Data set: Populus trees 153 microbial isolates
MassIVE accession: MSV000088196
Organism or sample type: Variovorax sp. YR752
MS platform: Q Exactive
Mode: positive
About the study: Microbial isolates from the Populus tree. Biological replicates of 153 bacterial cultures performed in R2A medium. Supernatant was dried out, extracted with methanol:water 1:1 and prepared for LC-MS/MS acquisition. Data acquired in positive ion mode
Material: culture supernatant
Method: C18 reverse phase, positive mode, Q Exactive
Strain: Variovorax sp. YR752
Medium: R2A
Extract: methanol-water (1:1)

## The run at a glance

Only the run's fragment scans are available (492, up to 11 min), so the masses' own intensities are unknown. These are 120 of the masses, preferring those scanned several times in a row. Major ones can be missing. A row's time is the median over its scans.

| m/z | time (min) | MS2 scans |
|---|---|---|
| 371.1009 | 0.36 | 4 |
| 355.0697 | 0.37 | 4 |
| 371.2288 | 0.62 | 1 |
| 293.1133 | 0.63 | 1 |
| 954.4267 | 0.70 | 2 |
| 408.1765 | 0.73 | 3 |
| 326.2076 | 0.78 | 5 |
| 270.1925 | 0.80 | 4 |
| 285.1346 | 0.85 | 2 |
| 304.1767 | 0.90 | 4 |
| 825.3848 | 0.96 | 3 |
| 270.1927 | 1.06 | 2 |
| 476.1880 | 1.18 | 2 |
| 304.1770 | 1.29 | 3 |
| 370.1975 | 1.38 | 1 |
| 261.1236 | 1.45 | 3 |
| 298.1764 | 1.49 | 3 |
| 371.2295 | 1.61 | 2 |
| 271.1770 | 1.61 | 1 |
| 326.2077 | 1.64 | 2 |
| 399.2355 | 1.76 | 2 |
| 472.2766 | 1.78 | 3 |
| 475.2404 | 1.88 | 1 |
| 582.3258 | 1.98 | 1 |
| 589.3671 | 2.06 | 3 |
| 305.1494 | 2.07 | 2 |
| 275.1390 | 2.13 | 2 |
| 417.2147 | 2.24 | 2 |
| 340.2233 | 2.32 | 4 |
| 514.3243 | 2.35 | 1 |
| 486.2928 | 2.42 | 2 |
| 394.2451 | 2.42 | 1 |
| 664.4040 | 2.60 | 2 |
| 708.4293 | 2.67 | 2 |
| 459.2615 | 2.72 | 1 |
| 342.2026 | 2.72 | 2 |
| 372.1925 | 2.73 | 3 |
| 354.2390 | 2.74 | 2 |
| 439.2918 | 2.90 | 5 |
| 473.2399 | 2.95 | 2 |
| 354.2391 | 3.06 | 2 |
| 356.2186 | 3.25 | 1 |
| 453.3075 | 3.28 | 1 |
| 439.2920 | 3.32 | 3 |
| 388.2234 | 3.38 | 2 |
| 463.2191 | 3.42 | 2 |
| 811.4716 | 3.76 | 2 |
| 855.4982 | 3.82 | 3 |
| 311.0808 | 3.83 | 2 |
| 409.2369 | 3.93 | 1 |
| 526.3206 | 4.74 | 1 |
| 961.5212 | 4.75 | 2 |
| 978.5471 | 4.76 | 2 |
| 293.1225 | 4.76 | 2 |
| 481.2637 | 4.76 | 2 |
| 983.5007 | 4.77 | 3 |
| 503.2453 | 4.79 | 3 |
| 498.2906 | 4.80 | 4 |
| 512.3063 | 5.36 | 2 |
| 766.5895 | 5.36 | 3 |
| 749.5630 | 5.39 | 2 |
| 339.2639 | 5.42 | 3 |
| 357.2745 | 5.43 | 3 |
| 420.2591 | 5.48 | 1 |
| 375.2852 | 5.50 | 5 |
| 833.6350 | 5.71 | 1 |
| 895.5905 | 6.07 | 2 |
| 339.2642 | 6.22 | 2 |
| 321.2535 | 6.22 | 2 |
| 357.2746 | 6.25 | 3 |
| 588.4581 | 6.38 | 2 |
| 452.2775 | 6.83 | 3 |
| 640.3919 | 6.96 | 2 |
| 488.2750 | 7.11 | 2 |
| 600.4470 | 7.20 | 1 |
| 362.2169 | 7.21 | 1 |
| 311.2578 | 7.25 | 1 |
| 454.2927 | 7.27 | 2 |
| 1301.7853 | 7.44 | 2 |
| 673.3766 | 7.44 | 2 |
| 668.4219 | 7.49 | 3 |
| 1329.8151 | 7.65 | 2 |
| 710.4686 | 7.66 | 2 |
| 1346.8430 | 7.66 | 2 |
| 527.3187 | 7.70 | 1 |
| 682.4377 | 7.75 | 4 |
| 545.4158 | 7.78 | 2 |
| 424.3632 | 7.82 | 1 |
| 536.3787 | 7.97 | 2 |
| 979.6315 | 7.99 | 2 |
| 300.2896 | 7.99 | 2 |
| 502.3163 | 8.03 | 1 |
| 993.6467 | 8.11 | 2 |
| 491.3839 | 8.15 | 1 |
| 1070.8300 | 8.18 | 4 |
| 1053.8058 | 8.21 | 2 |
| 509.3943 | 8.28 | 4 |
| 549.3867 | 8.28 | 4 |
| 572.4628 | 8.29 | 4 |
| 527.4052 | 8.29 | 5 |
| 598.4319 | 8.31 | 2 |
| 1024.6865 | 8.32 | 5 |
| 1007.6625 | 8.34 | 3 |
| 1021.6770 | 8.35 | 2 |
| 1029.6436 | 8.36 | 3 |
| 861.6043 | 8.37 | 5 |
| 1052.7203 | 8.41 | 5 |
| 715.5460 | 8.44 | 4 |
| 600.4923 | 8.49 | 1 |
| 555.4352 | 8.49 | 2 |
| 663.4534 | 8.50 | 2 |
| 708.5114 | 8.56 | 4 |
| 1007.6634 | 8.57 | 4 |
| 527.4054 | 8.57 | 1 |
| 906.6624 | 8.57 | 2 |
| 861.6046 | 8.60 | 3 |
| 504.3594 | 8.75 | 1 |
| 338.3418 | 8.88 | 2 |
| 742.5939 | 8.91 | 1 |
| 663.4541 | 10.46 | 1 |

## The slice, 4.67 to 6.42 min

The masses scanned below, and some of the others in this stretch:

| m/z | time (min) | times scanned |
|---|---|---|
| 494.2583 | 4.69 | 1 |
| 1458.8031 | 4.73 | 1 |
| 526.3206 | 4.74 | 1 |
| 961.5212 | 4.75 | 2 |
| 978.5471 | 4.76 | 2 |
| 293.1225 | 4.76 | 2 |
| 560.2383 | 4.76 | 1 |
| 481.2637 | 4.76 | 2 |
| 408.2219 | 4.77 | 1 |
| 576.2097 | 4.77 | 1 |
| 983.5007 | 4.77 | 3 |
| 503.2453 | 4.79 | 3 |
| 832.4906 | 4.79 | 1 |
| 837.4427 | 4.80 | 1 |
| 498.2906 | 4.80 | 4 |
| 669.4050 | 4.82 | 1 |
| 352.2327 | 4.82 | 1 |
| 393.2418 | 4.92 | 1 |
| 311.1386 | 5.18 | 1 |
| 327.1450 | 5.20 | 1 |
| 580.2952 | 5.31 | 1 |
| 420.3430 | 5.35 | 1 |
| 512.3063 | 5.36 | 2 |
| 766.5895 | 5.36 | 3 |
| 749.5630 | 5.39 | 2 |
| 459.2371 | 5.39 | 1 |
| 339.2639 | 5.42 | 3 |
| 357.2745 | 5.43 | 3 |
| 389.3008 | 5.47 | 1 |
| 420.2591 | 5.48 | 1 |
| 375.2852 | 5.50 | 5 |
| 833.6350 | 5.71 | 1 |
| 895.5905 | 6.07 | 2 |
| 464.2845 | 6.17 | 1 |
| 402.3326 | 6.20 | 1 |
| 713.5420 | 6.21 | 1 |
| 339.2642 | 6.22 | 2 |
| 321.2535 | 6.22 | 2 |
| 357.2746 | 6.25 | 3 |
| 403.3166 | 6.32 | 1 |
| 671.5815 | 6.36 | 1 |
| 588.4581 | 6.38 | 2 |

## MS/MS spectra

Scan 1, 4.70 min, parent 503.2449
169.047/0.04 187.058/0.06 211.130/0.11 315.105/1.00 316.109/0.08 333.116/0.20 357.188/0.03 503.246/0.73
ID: Likely formula C22H40O11 ([M+Na]+, ion C22H40NaO11+). Confidence 1.00. Likely class: Fatty Acyls.
Peaks:
m/z 503.246 C22H40NaO11+ (precursor)
m/z 333.116 C12H22NaO9+
m/z 315.105 C12H20NaO8+
m/z 211.130 C10H20NaO3+
m/z 187.058 C6H12NaO5+
m/z 169.047 C6H10NaO4+
Possible structures for C22H40O11 [M+Na]+ (probability):
CCCCCCCC(CC(=O)O)OC1OC(C)C(O)C(OC2OC(C)C(O)C(O)C2O)C1O, p=13%
CCCCCCCC(CC(=O)O)OC1OC(C)C(O)C(O)C1OC1OC(C)C(O)C(O)C1O, p=12%
other, p=75%

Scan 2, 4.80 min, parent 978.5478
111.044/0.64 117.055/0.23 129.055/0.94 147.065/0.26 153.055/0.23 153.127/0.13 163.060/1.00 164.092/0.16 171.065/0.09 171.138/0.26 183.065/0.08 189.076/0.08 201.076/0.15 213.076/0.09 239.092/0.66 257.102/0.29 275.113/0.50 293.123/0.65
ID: Likely formula C22H40O11 ([2M+NH4]+, ion C44H84NO22+). Another ion of the same compound would help confirm this. Confidence 0.91.
Peaks:
m/z 293.123 C12H21O8+
m/z 275.113 C12H19O7+
m/z 257.102 C12H17O6+
m/z 239.092 C12H15O5+
m/z 213.076 C10H13O5+
m/z 201.076 C9H13O5+
m/z 189.076 C8H13O5+
m/z 183.065 C9H11O4+
m/z 171.138 C10H19O2+
m/z 171.065 C8H11O4+
m/z 164.092 C6H14NO4+
m/z 163.060 C6H11O5+
m/z 153.127 C10H17O+
m/z 153.055 C8H9O3+
m/z 147.065 C6H11O4+
m/z 129.055 C6H9O3+
m/z 117.055 C5H9O3+
m/z 111.044 C6H7O2+

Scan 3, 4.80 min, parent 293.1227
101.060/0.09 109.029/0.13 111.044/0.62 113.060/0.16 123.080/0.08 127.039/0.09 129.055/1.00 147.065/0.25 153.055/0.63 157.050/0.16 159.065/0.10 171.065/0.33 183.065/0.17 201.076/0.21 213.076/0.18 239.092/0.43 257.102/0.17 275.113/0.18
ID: Composition C12H21O8+; not identified further. Confidence 0.97.
Peaks:
m/z 275.113 C12H19O7+ (loss of H2O)
m/z 257.102 C12H17O6+ (loss of 2 H2O)
m/z 239.092 C12H15O5+ (loss of 3 H2O)
m/z 213.076 C10H13O5+
m/z 201.076 C9H13O5+ (loss of C3H8O3)
m/z 183.065 C9H11O4+
m/z 171.065 C8H11O4+
m/z 159.065 C7H11O4+
m/z 157.050 C7H9O4+
m/z 153.055 C8H9O3+
m/z 147.065 C6H11O4+
m/z 129.055 C6H9O3+
m/z 127.039 C6H7O3+
m/z 123.080 C8H11O+
m/z 113.060 C6H9O2+
m/z 111.044 C6H7O2+
m/z 109.029 C6H5O2+
m/z 101.060 C5H9O2+

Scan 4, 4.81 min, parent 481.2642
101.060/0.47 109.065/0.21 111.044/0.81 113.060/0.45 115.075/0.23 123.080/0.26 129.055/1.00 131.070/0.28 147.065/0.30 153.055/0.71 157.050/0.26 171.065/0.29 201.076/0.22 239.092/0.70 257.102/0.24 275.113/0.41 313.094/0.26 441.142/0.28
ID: Comes out with scan 1, and the two masses fit one molecule, C22H40O11, as [M+Na]+ there and [M+H]+ here. So this ion is probably C22H41O11+.
Peaks:
m/z 275.113 C12H19O7+
m/z 257.102 C12H17O6+
m/z 239.092 C12H15O5+
m/z 201.076 C9H13O5+
m/z 171.065 C8H11O4+
m/z 157.050 C7H9O4+
m/z 153.055 C8H9O3+
m/z 147.065 C6H11O4+
m/z 131.070 C6H11O3+
m/z 129.055 C6H9O3+
m/z 123.080 C8H11O+
m/z 115.075 C6H11O2+
m/z 113.060 C6H9O2+
m/z 111.044 C6H7O2+
m/z 109.065 C7H9O+
m/z 101.060 C5H9O2+
Possible structures for C22H40O11 [M+H]+ (probability):
CCCCCCCC(CC(=O)O)OC1OC(C)C(O)C(O)C1OC1OC(C)C(O)C(O)C1O, p=16%
other, p=84%

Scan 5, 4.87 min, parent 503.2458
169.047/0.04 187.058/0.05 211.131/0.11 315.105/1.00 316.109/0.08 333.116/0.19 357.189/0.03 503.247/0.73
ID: Likely formula C22H40O11 ([M+Na]+, ion C22H40NaO11+). Confidence 1.00. Likely class: Fatty Acyls.
Peaks:
m/z 503.247 C22H40NaO11+ (precursor)
m/z 333.116 C12H22NaO9+
m/z 315.105 C12H20NaO8+
m/z 211.131 C10H20NaO3+
m/z 187.058 C6H12NaO5+
m/z 169.047 C6H10NaO4+
Possible structures for C22H40O11 [M+Na]+ (probability):
CCCCCCCC(CC(=O)O)OC1OC(C)C(O)C(OC2OC(C)C(O)C(O)C2O)C1O, p=13%
CCCCCCCC(CC(=O)O)OC1OC(C)C(O)C(O)C1OC1OC(C)C(O)C(O)C1O, p=12%
other, p=75%

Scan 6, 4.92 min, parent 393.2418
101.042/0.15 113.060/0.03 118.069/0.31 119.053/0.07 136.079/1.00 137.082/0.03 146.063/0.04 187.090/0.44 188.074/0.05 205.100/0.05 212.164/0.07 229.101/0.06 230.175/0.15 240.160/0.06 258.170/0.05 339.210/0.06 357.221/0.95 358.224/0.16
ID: Losses from the precursor: 2 H2O to 357.221. Candidate ion formulas, none certain: C18H37N2O5S+ 0.14. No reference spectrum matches.

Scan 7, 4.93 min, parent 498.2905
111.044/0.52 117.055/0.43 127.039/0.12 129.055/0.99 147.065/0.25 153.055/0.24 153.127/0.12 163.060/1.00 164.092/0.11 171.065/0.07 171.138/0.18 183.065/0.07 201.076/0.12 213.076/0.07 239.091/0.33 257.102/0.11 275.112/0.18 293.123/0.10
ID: This mass peaks at the same time as that of scan 1, and together they fit one molecule, C22H40O11, as [M+Na]+ there and [M+NH4]+ here. [M+NH4]+ of C22H40O11; a weak lead is CCCCCCCC(CC(=O)O)OC1OC(C)C(O)C(O)C1OC1OC(C)C(O)C(O)C1O or something close to it. Confidence 0.51.
Peaks:
m/z 293.123 C12H21O8+
m/z 257.102 C12H17O6+
m/z 239.091 C12H15O5+
m/z 213.076 C10H13O5+
m/z 201.076 C9H13O5+
m/z 183.065 C9H11O4+
m/z 171.138 C10H19O2+
m/z 171.065 C8H11O4+
m/z 164.092 C6H14NO4+
m/z 163.060 C6H11O5+
m/z 153.127 C10H17O+
m/z 153.055 C8H9O3+
m/z 147.065 C6H11O4+
m/z 129.055 C6H9O3+
m/z 127.039 C6H7O3+
m/z 117.055 C5H9O3+
m/z 111.044 C6H7O2+
Possible structures for C22H40O11 [M+NH4]+ (probability):
CCCCCCCC(CC(=O)O)OC1OC(C)C(O)C(O)C1OC1OC(C)C(O)C(O)C1O, p=27%
other, p=73%

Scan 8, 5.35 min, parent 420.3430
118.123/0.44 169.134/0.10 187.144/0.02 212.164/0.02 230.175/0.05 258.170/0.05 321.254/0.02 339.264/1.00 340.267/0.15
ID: Candidate ion formulas, none certain: C21H46N3O5+ 0.68. If C21H46N3O5+: assigned ions: 339.264 C19H35N2O3+, 230.175 C12H24NO3+, 169.134 C9H17N2O+, 118.123 C6H16NO+. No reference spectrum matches.

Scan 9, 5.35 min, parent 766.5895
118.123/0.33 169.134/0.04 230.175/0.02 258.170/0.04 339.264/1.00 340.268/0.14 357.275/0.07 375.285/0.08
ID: Ion formula probably C38H80N5O10+. Another ion of the same compound would help confirm this. Confidence 0.84.
Peaks:
m/z 375.285 C19H39N2O5+
m/z 357.275 C19H37N2O4+
m/z 339.264 C19H35N2O3+
m/z 258.170 C13H24NO4+
m/z 118.123 C6H16NO+

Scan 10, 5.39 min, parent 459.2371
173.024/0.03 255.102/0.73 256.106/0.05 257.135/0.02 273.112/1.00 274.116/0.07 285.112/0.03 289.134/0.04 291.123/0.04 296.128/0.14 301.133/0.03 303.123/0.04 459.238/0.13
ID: Ion formula probably C26H35O7+. Confidence 0.51.
Peaks:
m/z 459.238 C26H35O7+ (precursor)
m/z 303.123 C17H19O5+
m/z 291.123 C16H19O5+
m/z 273.112 C16H17O4+
m/z 255.102 C16H15O3+

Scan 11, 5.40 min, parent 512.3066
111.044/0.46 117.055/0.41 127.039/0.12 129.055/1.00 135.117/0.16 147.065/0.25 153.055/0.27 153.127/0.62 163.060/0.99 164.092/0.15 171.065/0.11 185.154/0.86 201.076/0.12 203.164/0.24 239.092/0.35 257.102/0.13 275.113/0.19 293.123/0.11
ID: Likely formula C23H42O11 ([M+NH4]+, ion C23H46NO11+). Confidence 1.00. Likely class: Fatty Acyls.
Peaks:
m/z 293.123 C12H21O8+
m/z 275.113 C12H19O7+
m/z 257.102 C12H17O6+
m/z 239.092 C12H15O5+
m/z 203.164 C11H23O3+
m/z 201.076 C9H13O5+
m/z 185.154 C11H21O2+
m/z 171.065 C8H11O4+
m/z 164.092 C6H14NO4+
m/z 163.060 C6H11O5+
m/z 153.127 C10H17O+
m/z 153.055 C8H9O3+
m/z 147.065 C6H11O4+
m/z 135.117 C10H15+
m/z 129.055 C6H9O3+
m/z 127.039 C6H7O3+
m/z 117.055 C5H9O3+
m/z 111.044 C6H7O2+

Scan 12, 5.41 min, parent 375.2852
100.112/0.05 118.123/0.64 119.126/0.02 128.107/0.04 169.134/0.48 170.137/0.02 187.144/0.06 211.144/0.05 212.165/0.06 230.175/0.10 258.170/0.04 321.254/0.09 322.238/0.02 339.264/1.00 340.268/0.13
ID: Likely formula C19H38N2O5 ([M+H]+, ion C19H39N2O5+). Confidence 0.97. Likely class: Carboxylic acids and derivatives.
Peaks:
m/z 339.264 C19H35N2O3+ (loss of 2 H2O)
m/z 321.254 C19H33N2O2+ (loss of 3 H2O)
m/z 230.175 C12H24NO3+
m/z 212.165 C12H22NO2+
m/z 187.144 C9H19N2O2+
m/z 169.134 C9H17N2O+
m/z 118.123 C6H16NO+
m/z 100.112 C6H14N+
Possible structures for C19H38N2O5 [M+H]+ (probability):
CCCCCCCC(O)CC(=O)NC(CO)C(=O)NC(CO)CC(C)C, p=44%
other, p=56%

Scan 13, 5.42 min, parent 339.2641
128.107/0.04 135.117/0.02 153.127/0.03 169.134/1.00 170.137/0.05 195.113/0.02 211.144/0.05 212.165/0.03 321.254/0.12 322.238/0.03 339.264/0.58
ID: Elutes with scan 12, and the two masses fit one molecule, C19H38N2O5, as [M+H]+ there and [M+H-2H2O]+ here. That would make the ion C19H35N2O3+.
Peaks:
m/z 339.264 C19H35N2O3+ (precursor)
m/z 321.254 C19H33N2O2+ (loss of H2O)
m/z 211.144 C11H19N2O2+
m/z 169.134 C9H17N2O+

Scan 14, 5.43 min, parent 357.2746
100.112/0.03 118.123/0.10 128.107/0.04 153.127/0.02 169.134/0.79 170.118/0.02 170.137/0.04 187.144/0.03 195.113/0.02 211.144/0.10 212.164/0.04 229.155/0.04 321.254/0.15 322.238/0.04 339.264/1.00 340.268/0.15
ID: Comes out with scan 12, and together they fit one molecule, C19H38N2O5, as [M+H]+ there and [M+H-H2O]+ here. That would make the ion C19H37N2O4+.
Peaks:
m/z 339.264 C19H35N2O3+ (loss of H2O)
m/z 321.254 C19H33N2O2+ (loss of 2 H2O)
m/z 229.155 C11H21N2O3+
m/z 211.144 C11H19N2O2+
m/z 169.134 C9H17N2O+
m/z 118.123 C6H16NO+

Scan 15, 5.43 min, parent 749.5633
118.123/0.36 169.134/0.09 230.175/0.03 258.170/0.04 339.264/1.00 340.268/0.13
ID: Composition C38H77N4O10+; not identified further. Confidence 0.95. Likely class: Carboxylic acids and derivatives.
Peaks:
m/z 339.264 C19H35N2O3+
m/z 258.170 C13H24NO4+
m/z 169.134 C9H17N2O+
m/z 118.123 C6H16NO+

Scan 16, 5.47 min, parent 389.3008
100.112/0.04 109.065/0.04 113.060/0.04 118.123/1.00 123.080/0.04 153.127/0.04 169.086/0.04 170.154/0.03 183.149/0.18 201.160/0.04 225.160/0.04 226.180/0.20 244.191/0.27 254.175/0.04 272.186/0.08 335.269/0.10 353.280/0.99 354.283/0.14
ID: Losses from the precursor: 2 H2O to 353.280, 3 H2O to 335.269. Candidate ion formulas, none certain: C20H41N2O5+ 0.54. The first would be C20H40N2O5 as [M+H]+. If C20H41N2O5+: assigned ions: 353.280 C20H37N2O3+, 335.269 C20H35N2O2+, 272.186 C14H26NO4+, 244.191 C13H26NO3+, 226.180 C13H24NO2+, 183.149 C10H19N2O+, 153.127 C10H17O+, 123.080 C8H11O+, 118.123 C6H16NO+, 113.060 C6H9O2+, 109.065 C7H9O+. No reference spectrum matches.

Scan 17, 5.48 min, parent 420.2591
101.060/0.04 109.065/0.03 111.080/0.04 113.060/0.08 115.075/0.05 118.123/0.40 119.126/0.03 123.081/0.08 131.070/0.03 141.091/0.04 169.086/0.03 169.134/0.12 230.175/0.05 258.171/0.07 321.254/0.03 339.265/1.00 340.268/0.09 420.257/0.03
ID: Ion formula probably C20H38NO8+. A better scan would help confirm this.

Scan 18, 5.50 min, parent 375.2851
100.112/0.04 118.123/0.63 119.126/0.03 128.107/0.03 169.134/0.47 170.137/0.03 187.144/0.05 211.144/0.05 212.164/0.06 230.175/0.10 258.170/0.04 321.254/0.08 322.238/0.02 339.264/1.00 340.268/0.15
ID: Likely formula C19H38N2O5 ([M+H]+, ion C19H39N2O5+). Confidence 0.97. Likely class: Carboxylic acids and derivatives.
Peaks:
m/z 339.264 C19H35N2O3+ (loss of 2 H2O)
m/z 321.254 C19H33N2O2+ (loss of 3 H2O)
m/z 230.175 C12H24NO3+
m/z 212.164 C12H22NO2+
m/z 187.144 C9H19N2O2+
m/z 169.134 C9H17N2O+
m/z 118.123 C6H16NO+
m/z 100.112 C6H14N+
Possible structures for C19H38N2O5 [M+H]+ (probability):
CCCCCCCC(O)CC(=O)NC(CO)C(=O)NC(CO)CC(C)C, p=44%
other, p=56%

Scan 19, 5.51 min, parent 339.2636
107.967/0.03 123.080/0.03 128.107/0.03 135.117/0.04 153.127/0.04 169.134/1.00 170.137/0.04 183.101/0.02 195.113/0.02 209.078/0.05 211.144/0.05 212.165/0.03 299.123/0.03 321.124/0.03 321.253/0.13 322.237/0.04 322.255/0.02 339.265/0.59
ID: Comes out with scan 12, and the two masses fit one molecule, C19H38N2O5, as [M+H]+ there and [M+H-2H2O]+ here. That would make the ion C19H35N2O3+.
Peaks:
m/z 339.265 C19H35N2O3+ (precursor)
m/z 322.237 C19H32NO3+ (loss of NH3)
m/z 321.253 C19H33N2O2+ (loss of H2O)
m/z 211.144 C11H19N2O2+
m/z 169.134 C9H17N2O+
m/z 153.127 C10H17O+
m/z 135.117 C10H15+

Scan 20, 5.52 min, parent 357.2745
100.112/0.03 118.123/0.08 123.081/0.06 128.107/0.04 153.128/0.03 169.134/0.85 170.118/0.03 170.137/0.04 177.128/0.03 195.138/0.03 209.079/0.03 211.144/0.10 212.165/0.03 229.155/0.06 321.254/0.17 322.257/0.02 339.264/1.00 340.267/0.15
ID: Elutes with scan 12, and together they fit one molecule, C19H38N2O5, as [M+H]+ there and [M+H-H2O]+ here. So this ion is probably C19H37N2O4+.
Peaks:
m/z 339.264 C19H35N2O3+ (loss of H2O)
m/z 321.254 C19H33N2O2+ (loss of 2 H2O)
m/z 229.155 C11H21N2O3+
m/z 211.144 C11H19N2O2+
m/z 169.134 C9H17N2O+
m/z 128.107 C7H14NO+
m/z 123.081 C8H11O+
m/z 118.123 C6H16NO+

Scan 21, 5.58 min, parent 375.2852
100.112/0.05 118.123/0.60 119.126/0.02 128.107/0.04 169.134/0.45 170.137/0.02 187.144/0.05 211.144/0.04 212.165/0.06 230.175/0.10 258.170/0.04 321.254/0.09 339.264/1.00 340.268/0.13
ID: Likely formula C19H38N2O5 ([M+H]+, ion C19H39N2O5+). Confidence 0.97. Likely class: Carboxylic acids and derivatives.
Peaks:
m/z 339.264 C19H35N2O3+ (loss of 2 H2O)
m/z 321.254 C19H33N2O2+ (loss of 3 H2O)
m/z 230.175 C12H24NO3+
m/z 212.165 C12H22NO2+
m/z 187.144 C9H19N2O2+
m/z 169.134 C9H17N2O+
m/z 118.123 C6H16NO+
m/z 100.112 C6H14N+
Possible structures for C19H38N2O5 [M+H]+ (probability):
CCCCCCCC(O)CC(=O)NC(CO)C(=O)NC(CO)CC(C)C, p=44%
other, p=56%

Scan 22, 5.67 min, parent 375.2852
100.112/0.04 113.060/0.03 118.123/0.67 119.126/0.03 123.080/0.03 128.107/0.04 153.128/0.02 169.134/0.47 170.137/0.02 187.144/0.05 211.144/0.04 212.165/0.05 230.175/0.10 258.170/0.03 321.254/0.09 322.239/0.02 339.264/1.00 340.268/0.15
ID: Likely formula C19H38N2O5 ([M+H]+, ion C19H39N2O5+). Confidence 0.97. Likely class: Carboxylic acids and derivatives.
Peaks:
m/z 339.264 C19H35N2O3+ (loss of 2 H2O)
m/z 321.254 C19H33N2O2+ (loss of 3 H2O)
m/z 230.175 C12H24NO3+
m/z 212.165 C12H22NO2+
m/z 187.144 C9H19N2O2+
m/z 169.134 C9H17N2O+
m/z 118.123 C6H16NO+
m/z 100.112 C6H14N+
Possible structures for C19H38N2O5 [M+H]+ (probability):
CCCCCCCC(O)CC(=O)NC(CO)C(=O)NC(CO)CC(C)C, p=44%
other, p=56%

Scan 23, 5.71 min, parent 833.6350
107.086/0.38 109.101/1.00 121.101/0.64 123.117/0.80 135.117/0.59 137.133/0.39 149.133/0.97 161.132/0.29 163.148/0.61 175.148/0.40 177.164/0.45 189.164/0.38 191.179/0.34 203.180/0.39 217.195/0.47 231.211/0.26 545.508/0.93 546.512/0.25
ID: By mass alone: 163.148 C12H19+, 161.132 C12H17+, 149.133 C11H17+, 137.133 C10H17+, 135.117 C10H15+, 123.117 C9H15+, 121.101 C9H13+, 109.101 C8H13+, 107.086 C8H11+. No formula scored well. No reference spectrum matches.

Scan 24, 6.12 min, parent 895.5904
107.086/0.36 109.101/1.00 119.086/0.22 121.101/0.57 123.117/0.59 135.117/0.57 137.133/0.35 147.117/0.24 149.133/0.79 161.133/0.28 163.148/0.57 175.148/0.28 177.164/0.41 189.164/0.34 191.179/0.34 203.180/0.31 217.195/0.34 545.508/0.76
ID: By mass alone: 163.148 C12H19+, 161.133 C12H17+, 149.133 C11H17+, 147.117 C11H15+, 137.133 C10H17+, 135.117 C10H15+, 123.117 C9H15+, 121.101 C9H13+, 119.086 C9H11+, 109.101 C8H13+, 107.086 C8H11+. No formula scored well. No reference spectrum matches.

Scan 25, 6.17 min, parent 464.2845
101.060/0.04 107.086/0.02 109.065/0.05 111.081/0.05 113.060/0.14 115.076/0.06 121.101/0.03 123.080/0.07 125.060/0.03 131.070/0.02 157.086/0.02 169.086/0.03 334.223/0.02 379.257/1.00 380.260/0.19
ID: Ion formula probably C22H42NO9+. A better scan would help confirm this. Confidence 0.85.
Peaks:
m/z 123.080 C8H11O+
m/z 115.076 C6H11O2+
m/z 113.060 C6H9O2+
m/z 111.081 C7H11O+
m/z 109.065 C7H9O+
m/z 101.060 C5H9O2+

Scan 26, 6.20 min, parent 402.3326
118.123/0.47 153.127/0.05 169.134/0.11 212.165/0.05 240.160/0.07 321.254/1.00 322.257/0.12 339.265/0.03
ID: By mass alone: 169.134 C9H17N2O+, 153.127 C10H17O+, 118.123 C6H16NO+. Candidate ion formulas, none certain: C21H44N3O4+ 0.18. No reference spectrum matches.

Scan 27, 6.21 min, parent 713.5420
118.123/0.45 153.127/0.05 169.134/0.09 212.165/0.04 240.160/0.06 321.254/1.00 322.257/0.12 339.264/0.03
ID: Tentatively CCCCCCCC=CC(=O)NC(CO)C(=O)NC(CO)CC(C)C (C19H36N2O4, [2M+H]+). Confidence 0.54. Likely class: Carboxylic acids and derivatives. Another ion of the same compound would help confirm this.
Peaks:
m/z 321.254 C19H33N2O2+
m/z 240.160 C13H22NO3+
m/z 212.165 C12H22NO2+
m/z 169.134 C9H17N2O+
m/z 153.127 C10H17O+
m/z 118.123 C6H16NO+

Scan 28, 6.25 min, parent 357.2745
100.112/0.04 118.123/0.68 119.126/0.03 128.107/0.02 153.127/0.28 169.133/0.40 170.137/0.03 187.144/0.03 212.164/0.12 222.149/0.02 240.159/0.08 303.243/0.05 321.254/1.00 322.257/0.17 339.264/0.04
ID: Comes out with scan 27, and together they fit one molecule, C19H36N2O4, as [2M+H]+ there and [M+H]+ here. Tentatively CCCCCCCC=CC(=O)NC(CO)C(=O)NC(CO)CC(C)C (C19H36N2O4, [M+H]+). Confidence 0.63. Likely class: Carboxylic acids and derivatives.
Peaks:
m/z 339.264 C19H35N2O3+ (loss of H2O)
m/z 321.254 C19H33N2O2+ (loss of 2 H2O)
m/z 303.243 C19H31N2O+ (loss of 3 H2O)
m/z 240.159 C13H22NO3+
m/z 212.164 C12H22NO2+
m/z 169.133 C9H17N2O+
m/z 153.127 C10H17O+
m/z 118.123 C6H16NO+
Possible structures for C19H36N2O4 [M+H]+ (probability):
CCCCCCCC=CC(=O)NC(CO)C(=O)NC(CO)CC(C)C, p=63%
other, p=37%

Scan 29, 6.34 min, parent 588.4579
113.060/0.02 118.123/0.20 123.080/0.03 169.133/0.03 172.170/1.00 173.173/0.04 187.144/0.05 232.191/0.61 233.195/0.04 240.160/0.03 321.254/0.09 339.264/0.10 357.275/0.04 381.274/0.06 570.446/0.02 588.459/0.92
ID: By mass alone: 172.170 C10H22NO+, 118.123 C6H16NO+. Candidate ion formulas, none certain: C31H62N3O7+ 0.38. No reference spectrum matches.

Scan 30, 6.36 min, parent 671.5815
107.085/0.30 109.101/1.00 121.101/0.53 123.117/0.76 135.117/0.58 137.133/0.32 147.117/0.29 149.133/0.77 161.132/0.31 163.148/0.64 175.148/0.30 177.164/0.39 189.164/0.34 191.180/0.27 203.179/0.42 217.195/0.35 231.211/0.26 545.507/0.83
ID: Candidate ion formulas, none certain: C40H79O7+ 0.81. The first would be C40H78O7 as [M+H]+. If C40H79O7+: fragments: 231.211 C17H27+, 217.195 C16H25+, 203.179 C15H23+, 191.180 C14H23+, 189.164 C14H21+, 177.164 C13H21+, 175.148 C13H19+, 163.148 C12H19+, 161.132 C12H17+, 149.133 C11H17+, 147.117 C11H15+, 137.133 C10H17+, 135.117 C10H15+, 123.117 C9H15+, 121.101 C9H13+, 109.101 C8H13+, 107.085 C8H11+. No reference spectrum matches.

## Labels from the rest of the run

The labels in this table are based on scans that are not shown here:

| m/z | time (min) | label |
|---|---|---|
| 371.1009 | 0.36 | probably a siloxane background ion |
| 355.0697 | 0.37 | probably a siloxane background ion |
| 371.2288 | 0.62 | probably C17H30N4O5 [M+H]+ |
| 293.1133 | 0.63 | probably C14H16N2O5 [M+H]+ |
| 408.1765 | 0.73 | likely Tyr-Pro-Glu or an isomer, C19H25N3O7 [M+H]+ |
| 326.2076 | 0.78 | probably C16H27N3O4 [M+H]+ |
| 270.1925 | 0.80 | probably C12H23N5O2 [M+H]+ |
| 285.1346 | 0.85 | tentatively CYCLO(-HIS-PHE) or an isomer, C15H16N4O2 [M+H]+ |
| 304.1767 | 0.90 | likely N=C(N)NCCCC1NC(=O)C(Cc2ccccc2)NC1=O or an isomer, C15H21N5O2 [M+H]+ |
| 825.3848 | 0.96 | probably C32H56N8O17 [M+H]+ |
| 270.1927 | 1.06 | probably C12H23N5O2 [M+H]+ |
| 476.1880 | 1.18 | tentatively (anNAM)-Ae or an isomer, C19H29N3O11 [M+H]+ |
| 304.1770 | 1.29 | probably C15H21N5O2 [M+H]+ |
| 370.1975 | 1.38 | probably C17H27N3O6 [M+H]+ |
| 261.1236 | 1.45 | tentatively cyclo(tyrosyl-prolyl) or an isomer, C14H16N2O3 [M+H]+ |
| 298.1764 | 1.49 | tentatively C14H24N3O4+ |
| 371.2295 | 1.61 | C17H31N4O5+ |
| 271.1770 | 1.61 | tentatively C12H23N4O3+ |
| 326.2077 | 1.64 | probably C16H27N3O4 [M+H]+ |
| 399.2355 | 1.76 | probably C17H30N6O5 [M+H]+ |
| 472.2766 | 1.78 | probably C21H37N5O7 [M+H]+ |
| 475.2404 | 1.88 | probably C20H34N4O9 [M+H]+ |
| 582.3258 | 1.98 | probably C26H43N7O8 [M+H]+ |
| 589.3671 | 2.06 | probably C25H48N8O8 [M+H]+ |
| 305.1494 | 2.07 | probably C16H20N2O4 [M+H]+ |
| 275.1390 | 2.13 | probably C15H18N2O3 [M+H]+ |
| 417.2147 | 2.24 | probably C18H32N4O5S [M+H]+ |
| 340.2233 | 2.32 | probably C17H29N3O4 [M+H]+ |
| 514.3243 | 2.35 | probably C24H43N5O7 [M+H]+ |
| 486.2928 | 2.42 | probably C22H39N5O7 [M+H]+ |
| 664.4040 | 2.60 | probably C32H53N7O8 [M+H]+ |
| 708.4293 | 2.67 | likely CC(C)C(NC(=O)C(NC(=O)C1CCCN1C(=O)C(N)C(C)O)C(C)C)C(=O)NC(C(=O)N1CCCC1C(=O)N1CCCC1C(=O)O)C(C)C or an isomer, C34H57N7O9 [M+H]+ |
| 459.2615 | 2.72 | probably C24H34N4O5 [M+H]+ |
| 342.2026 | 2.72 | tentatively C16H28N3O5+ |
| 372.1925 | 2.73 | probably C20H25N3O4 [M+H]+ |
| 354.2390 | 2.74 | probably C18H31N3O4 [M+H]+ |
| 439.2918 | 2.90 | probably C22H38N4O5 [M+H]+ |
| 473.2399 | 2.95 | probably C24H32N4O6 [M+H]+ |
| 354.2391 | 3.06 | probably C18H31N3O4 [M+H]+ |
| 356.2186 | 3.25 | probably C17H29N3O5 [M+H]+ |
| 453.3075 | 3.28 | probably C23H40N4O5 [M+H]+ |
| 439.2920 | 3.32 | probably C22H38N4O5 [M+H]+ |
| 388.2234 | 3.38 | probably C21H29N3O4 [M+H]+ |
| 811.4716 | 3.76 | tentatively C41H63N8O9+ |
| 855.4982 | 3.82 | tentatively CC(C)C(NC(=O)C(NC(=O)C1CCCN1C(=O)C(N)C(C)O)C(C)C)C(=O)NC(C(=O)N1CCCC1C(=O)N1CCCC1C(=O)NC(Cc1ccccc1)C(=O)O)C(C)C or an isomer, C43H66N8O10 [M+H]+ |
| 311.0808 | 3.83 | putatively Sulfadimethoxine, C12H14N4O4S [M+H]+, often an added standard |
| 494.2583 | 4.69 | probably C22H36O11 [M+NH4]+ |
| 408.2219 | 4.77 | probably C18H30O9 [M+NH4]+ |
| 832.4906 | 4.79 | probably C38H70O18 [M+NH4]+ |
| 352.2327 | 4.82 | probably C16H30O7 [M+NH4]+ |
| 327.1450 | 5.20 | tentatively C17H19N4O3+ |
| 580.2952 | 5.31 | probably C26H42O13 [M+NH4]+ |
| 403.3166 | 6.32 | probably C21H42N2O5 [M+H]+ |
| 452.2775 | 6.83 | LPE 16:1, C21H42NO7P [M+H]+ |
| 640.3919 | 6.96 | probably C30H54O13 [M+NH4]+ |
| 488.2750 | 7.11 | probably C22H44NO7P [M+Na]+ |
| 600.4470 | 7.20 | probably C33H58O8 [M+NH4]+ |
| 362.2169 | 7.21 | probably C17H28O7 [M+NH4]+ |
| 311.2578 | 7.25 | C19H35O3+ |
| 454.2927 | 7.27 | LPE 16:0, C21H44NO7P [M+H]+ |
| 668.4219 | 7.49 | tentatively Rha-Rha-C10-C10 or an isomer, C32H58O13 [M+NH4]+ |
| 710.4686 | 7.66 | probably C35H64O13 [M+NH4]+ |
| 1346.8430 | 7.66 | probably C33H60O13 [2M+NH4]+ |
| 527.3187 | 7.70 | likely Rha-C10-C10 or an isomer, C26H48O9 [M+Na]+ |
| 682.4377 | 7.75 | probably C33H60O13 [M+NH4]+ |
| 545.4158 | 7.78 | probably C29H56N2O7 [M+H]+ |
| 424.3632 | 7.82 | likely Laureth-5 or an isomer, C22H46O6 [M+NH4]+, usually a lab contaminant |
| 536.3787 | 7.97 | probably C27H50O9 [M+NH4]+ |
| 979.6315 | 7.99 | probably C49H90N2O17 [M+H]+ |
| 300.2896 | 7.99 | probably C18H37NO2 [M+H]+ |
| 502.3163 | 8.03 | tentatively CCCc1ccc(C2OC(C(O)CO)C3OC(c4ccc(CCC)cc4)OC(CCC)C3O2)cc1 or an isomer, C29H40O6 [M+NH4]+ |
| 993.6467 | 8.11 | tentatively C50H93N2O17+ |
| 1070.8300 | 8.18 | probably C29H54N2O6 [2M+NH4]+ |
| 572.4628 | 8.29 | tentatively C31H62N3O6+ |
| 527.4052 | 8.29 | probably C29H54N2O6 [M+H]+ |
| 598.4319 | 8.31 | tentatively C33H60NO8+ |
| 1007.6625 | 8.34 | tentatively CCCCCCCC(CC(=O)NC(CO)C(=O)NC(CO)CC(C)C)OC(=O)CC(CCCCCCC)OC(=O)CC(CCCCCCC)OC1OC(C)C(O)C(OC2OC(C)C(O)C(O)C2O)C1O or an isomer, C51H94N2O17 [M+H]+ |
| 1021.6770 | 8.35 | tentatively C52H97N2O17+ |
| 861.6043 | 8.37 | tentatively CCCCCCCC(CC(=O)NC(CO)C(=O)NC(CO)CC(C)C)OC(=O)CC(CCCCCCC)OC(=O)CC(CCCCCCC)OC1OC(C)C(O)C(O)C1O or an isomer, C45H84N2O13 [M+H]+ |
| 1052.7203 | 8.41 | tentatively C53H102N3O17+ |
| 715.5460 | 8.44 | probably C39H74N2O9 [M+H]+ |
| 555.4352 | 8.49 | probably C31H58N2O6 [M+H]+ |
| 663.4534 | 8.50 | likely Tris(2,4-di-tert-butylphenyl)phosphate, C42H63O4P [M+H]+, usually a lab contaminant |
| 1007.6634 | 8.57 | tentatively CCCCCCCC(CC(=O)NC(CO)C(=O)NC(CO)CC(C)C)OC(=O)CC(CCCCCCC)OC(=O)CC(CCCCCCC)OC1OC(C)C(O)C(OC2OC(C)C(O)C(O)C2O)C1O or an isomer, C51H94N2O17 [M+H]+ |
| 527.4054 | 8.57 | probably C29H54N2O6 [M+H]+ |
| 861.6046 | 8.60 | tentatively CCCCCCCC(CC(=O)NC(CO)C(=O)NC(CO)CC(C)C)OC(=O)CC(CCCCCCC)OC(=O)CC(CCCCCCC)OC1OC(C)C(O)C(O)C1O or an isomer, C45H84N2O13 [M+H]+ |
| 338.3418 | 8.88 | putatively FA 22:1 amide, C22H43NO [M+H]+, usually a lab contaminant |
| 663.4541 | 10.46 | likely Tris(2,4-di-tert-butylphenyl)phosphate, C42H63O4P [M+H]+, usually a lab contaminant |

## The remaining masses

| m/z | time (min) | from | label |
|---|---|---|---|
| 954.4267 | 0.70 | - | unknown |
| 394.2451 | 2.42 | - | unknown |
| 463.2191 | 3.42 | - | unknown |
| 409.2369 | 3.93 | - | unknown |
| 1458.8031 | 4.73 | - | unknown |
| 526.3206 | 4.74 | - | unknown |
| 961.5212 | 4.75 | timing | probably [2M+H]+ of the molecule that gives 498.2906 (C22H40O11) |
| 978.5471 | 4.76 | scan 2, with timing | probably [2M+NH4]+ of the molecule that gives 498.2906 (C22H40O11) |
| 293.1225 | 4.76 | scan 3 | C12H21O8+ |
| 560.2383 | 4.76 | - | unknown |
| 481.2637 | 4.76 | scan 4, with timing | probably [M+H]+ of the molecule that gives 498.2906 (C22H40O11) |
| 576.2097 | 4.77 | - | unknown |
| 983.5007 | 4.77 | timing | probably [2M+Na]+ of the molecule that gives 498.2906 (C22H40O11) |
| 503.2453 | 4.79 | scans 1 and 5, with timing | probably [M+Na]+ of the molecule that gives 498.2906 (C22H40O11) |
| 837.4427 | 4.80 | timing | probably [M+Na]+ of the molecule that gives 832.4906 (C38H70O18) |
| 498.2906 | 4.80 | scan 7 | tentatively CCCCCCCC(CC(=O)O)OC1OC(C)C(O)C(O)C1OC1OC(C)C(O)C(O)C1O or an isomer, C22H40O11 [M+NH4]+ |
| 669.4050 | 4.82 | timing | probably [2M+H]+ of the molecule that gives 352.2327 (C16H30O7) |
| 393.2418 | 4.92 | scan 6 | unknown |
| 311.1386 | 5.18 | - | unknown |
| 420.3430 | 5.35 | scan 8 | unknown |
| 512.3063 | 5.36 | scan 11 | probably C23H42O11 [M+NH4]+ |
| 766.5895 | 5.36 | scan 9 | tentatively C38H80N5O10+ |
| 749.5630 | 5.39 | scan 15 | C38H77N4O10+ |
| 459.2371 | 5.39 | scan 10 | tentatively C26H35O7+ |
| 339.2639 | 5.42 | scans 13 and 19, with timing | probably [M+H-2H2O]+ of the molecule that gives 375.2852 (C19H38N2O5) |
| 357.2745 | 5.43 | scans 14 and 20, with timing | probably [M+H-H2O]+ of the molecule that gives 375.2852 (C19H38N2O5) |
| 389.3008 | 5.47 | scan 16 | unknown |
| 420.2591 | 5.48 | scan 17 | tentatively C20H38NO8+ |
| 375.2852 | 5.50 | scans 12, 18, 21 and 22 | probably C19H38N2O5 [M+H]+ |
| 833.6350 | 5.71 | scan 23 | unknown |
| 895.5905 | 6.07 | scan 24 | unknown |
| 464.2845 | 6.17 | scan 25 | tentatively C22H42NO9+ |
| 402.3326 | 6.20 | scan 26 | unknown |
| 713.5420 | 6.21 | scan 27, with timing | probably [2M+H]+ of the molecule that gives 357.2746 (tentatively CCCCCCCC=CC(=O)NC(CO)C(=O)NC(CO)CC(C)C) |
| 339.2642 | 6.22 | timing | probably [M+H-H2O]+ of the molecule that gives 357.2746 (tentatively CCCCCCCC=CC(=O)NC(CO)C(=O)NC(CO)CC(C)C) |
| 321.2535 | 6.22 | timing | probably [M+H-2H2O]+ of the molecule that gives 357.2746 (tentatively CCCCCCCC=CC(=O)NC(CO)C(=O)NC(CO)CC(C)C) |
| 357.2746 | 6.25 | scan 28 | tentatively CCCCCCCC=CC(=O)NC(CO)C(=O)NC(CO)CC(C)C, C19H36N2O4 [M+H]+ |
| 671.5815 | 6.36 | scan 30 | unknown |
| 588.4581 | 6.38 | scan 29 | unknown |
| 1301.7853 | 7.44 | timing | probably [2M+H]+ of the molecule that gives 668.4219 (tentatively Rha-Rha-C10-C10 or an isomer) |
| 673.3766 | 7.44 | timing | probably [M+Na]+ of the molecule that gives 668.4219 (tentatively Rha-Rha-C10-C10 or an isomer) |
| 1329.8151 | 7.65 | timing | probably [2M+H]+ of the molecule that gives 1346.8430 (C33H60O13) |
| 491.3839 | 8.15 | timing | probably [M+H-2H2O]+ of the molecule that gives 1070.8300 (C29H54N2O6) |
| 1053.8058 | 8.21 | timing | probably [2M+H]+ of the molecule that gives 527.4052 (C29H54N2O6) |
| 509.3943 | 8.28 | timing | probably [M+H-H2O]+ of the molecule that gives 527.4052 (C29H54N2O6) |
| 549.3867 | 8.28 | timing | probably [M+Na]+ of the molecule that gives 527.4052 (C29H54N2O6) |
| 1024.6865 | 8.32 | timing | probably [M+NH4]+ of the molecule that gives 1007.6625 (C51H94N2O17) |
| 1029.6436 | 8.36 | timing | probably [M+Na]+ of the molecule that gives 1007.6625 (C51H94N2O17) |
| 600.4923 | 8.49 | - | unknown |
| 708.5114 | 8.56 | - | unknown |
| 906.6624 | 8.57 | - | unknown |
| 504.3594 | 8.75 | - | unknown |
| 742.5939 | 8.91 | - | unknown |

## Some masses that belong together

- At 4.79 min, 2 masses probably come from one molecule, C38H70O18: 832.4906 [M+NH4]+ and 837.4427 [M+Na]+.
- At 4.80 min, 6 masses probably come from one molecule, tentatively CCCCCCCC(CC(=O)O)OC1OC(C)C(O)C(O)C1OC1OC(C)C(O)C(O)C1O or an isomer (C22H40O11): 498.2906 [M+NH4]+, 481.2637 [M+H]+, 503.2453 [M+Na]+, 961.5212 [2M+H]+, 983.5007 [2M+Na]+ and 978.5471 [2M+NH4]+.
- At 4.82 min, 2 masses probably come from one molecule, C16H30O7: 352.2327 [M+NH4]+ and 669.4050 [2M+H]+.
- At 5.50 min, 3 masses probably come from one molecule, C19H38N2O5: 375.2852 [M+H]+, 357.2745 [M+H-H2O]+ and 339.2639 [M+H-2H2O]+.
- At 6.25 min, 4 masses probably come from one molecule, tentatively CCCCCCCC=CC(=O)NC(CO)C(=O)NC(CO)CC(C)C (C19H36N2O4): 357.2746 [M+H]+, 339.2642 [M+H-H2O]+, 321.2535 [M+H-2H2O]+ and 713.5420 [2M+H]+.
- At 7.49 min, 3 masses probably come from one molecule, tentatively Rha-Rha-C10-C10 or an isomer (C32H58O13): 668.4219 [M+NH4]+, 673.3766 [M+Na]+ and 1301.7853 [2M+H]+.
- At 7.66 min, 2 masses probably come from one molecule, C33H60O13: 1346.8430 [2M+NH4]+ and 1329.8151 [2M+H]+.
- At 8.18 min, 2 masses probably come from one molecule, C29H54N2O6: 1070.8300 [2M+NH4]+ and 491.3839 [M+H-2H2O]+.
- At 8.29 min, 4 masses probably come from one molecule, C29H54N2O6: 527.4052 [M+H]+, 549.3867 [M+Na]+, 509.3943 [M+H-H2O]+ and 1053.8058 [2M+H]+.
- At 8.34 min, 3 masses probably come from one molecule, tentatively CCCCCCCC(CC(=O)NC(CO)C(=O)NC(CO)CC(C)C)OC(=O)CC(CCCCCCC)OC(=O)CC(CCCCCCC)OC1OC(C)C(O)C(OC2OC(C)C(O)C(O)C2O)C1O or an isomer (C51H94N2O17): 1007.6625 [M+H]+, 1029.6436 [M+Na]+ and 1024.6865 [M+NH4]+.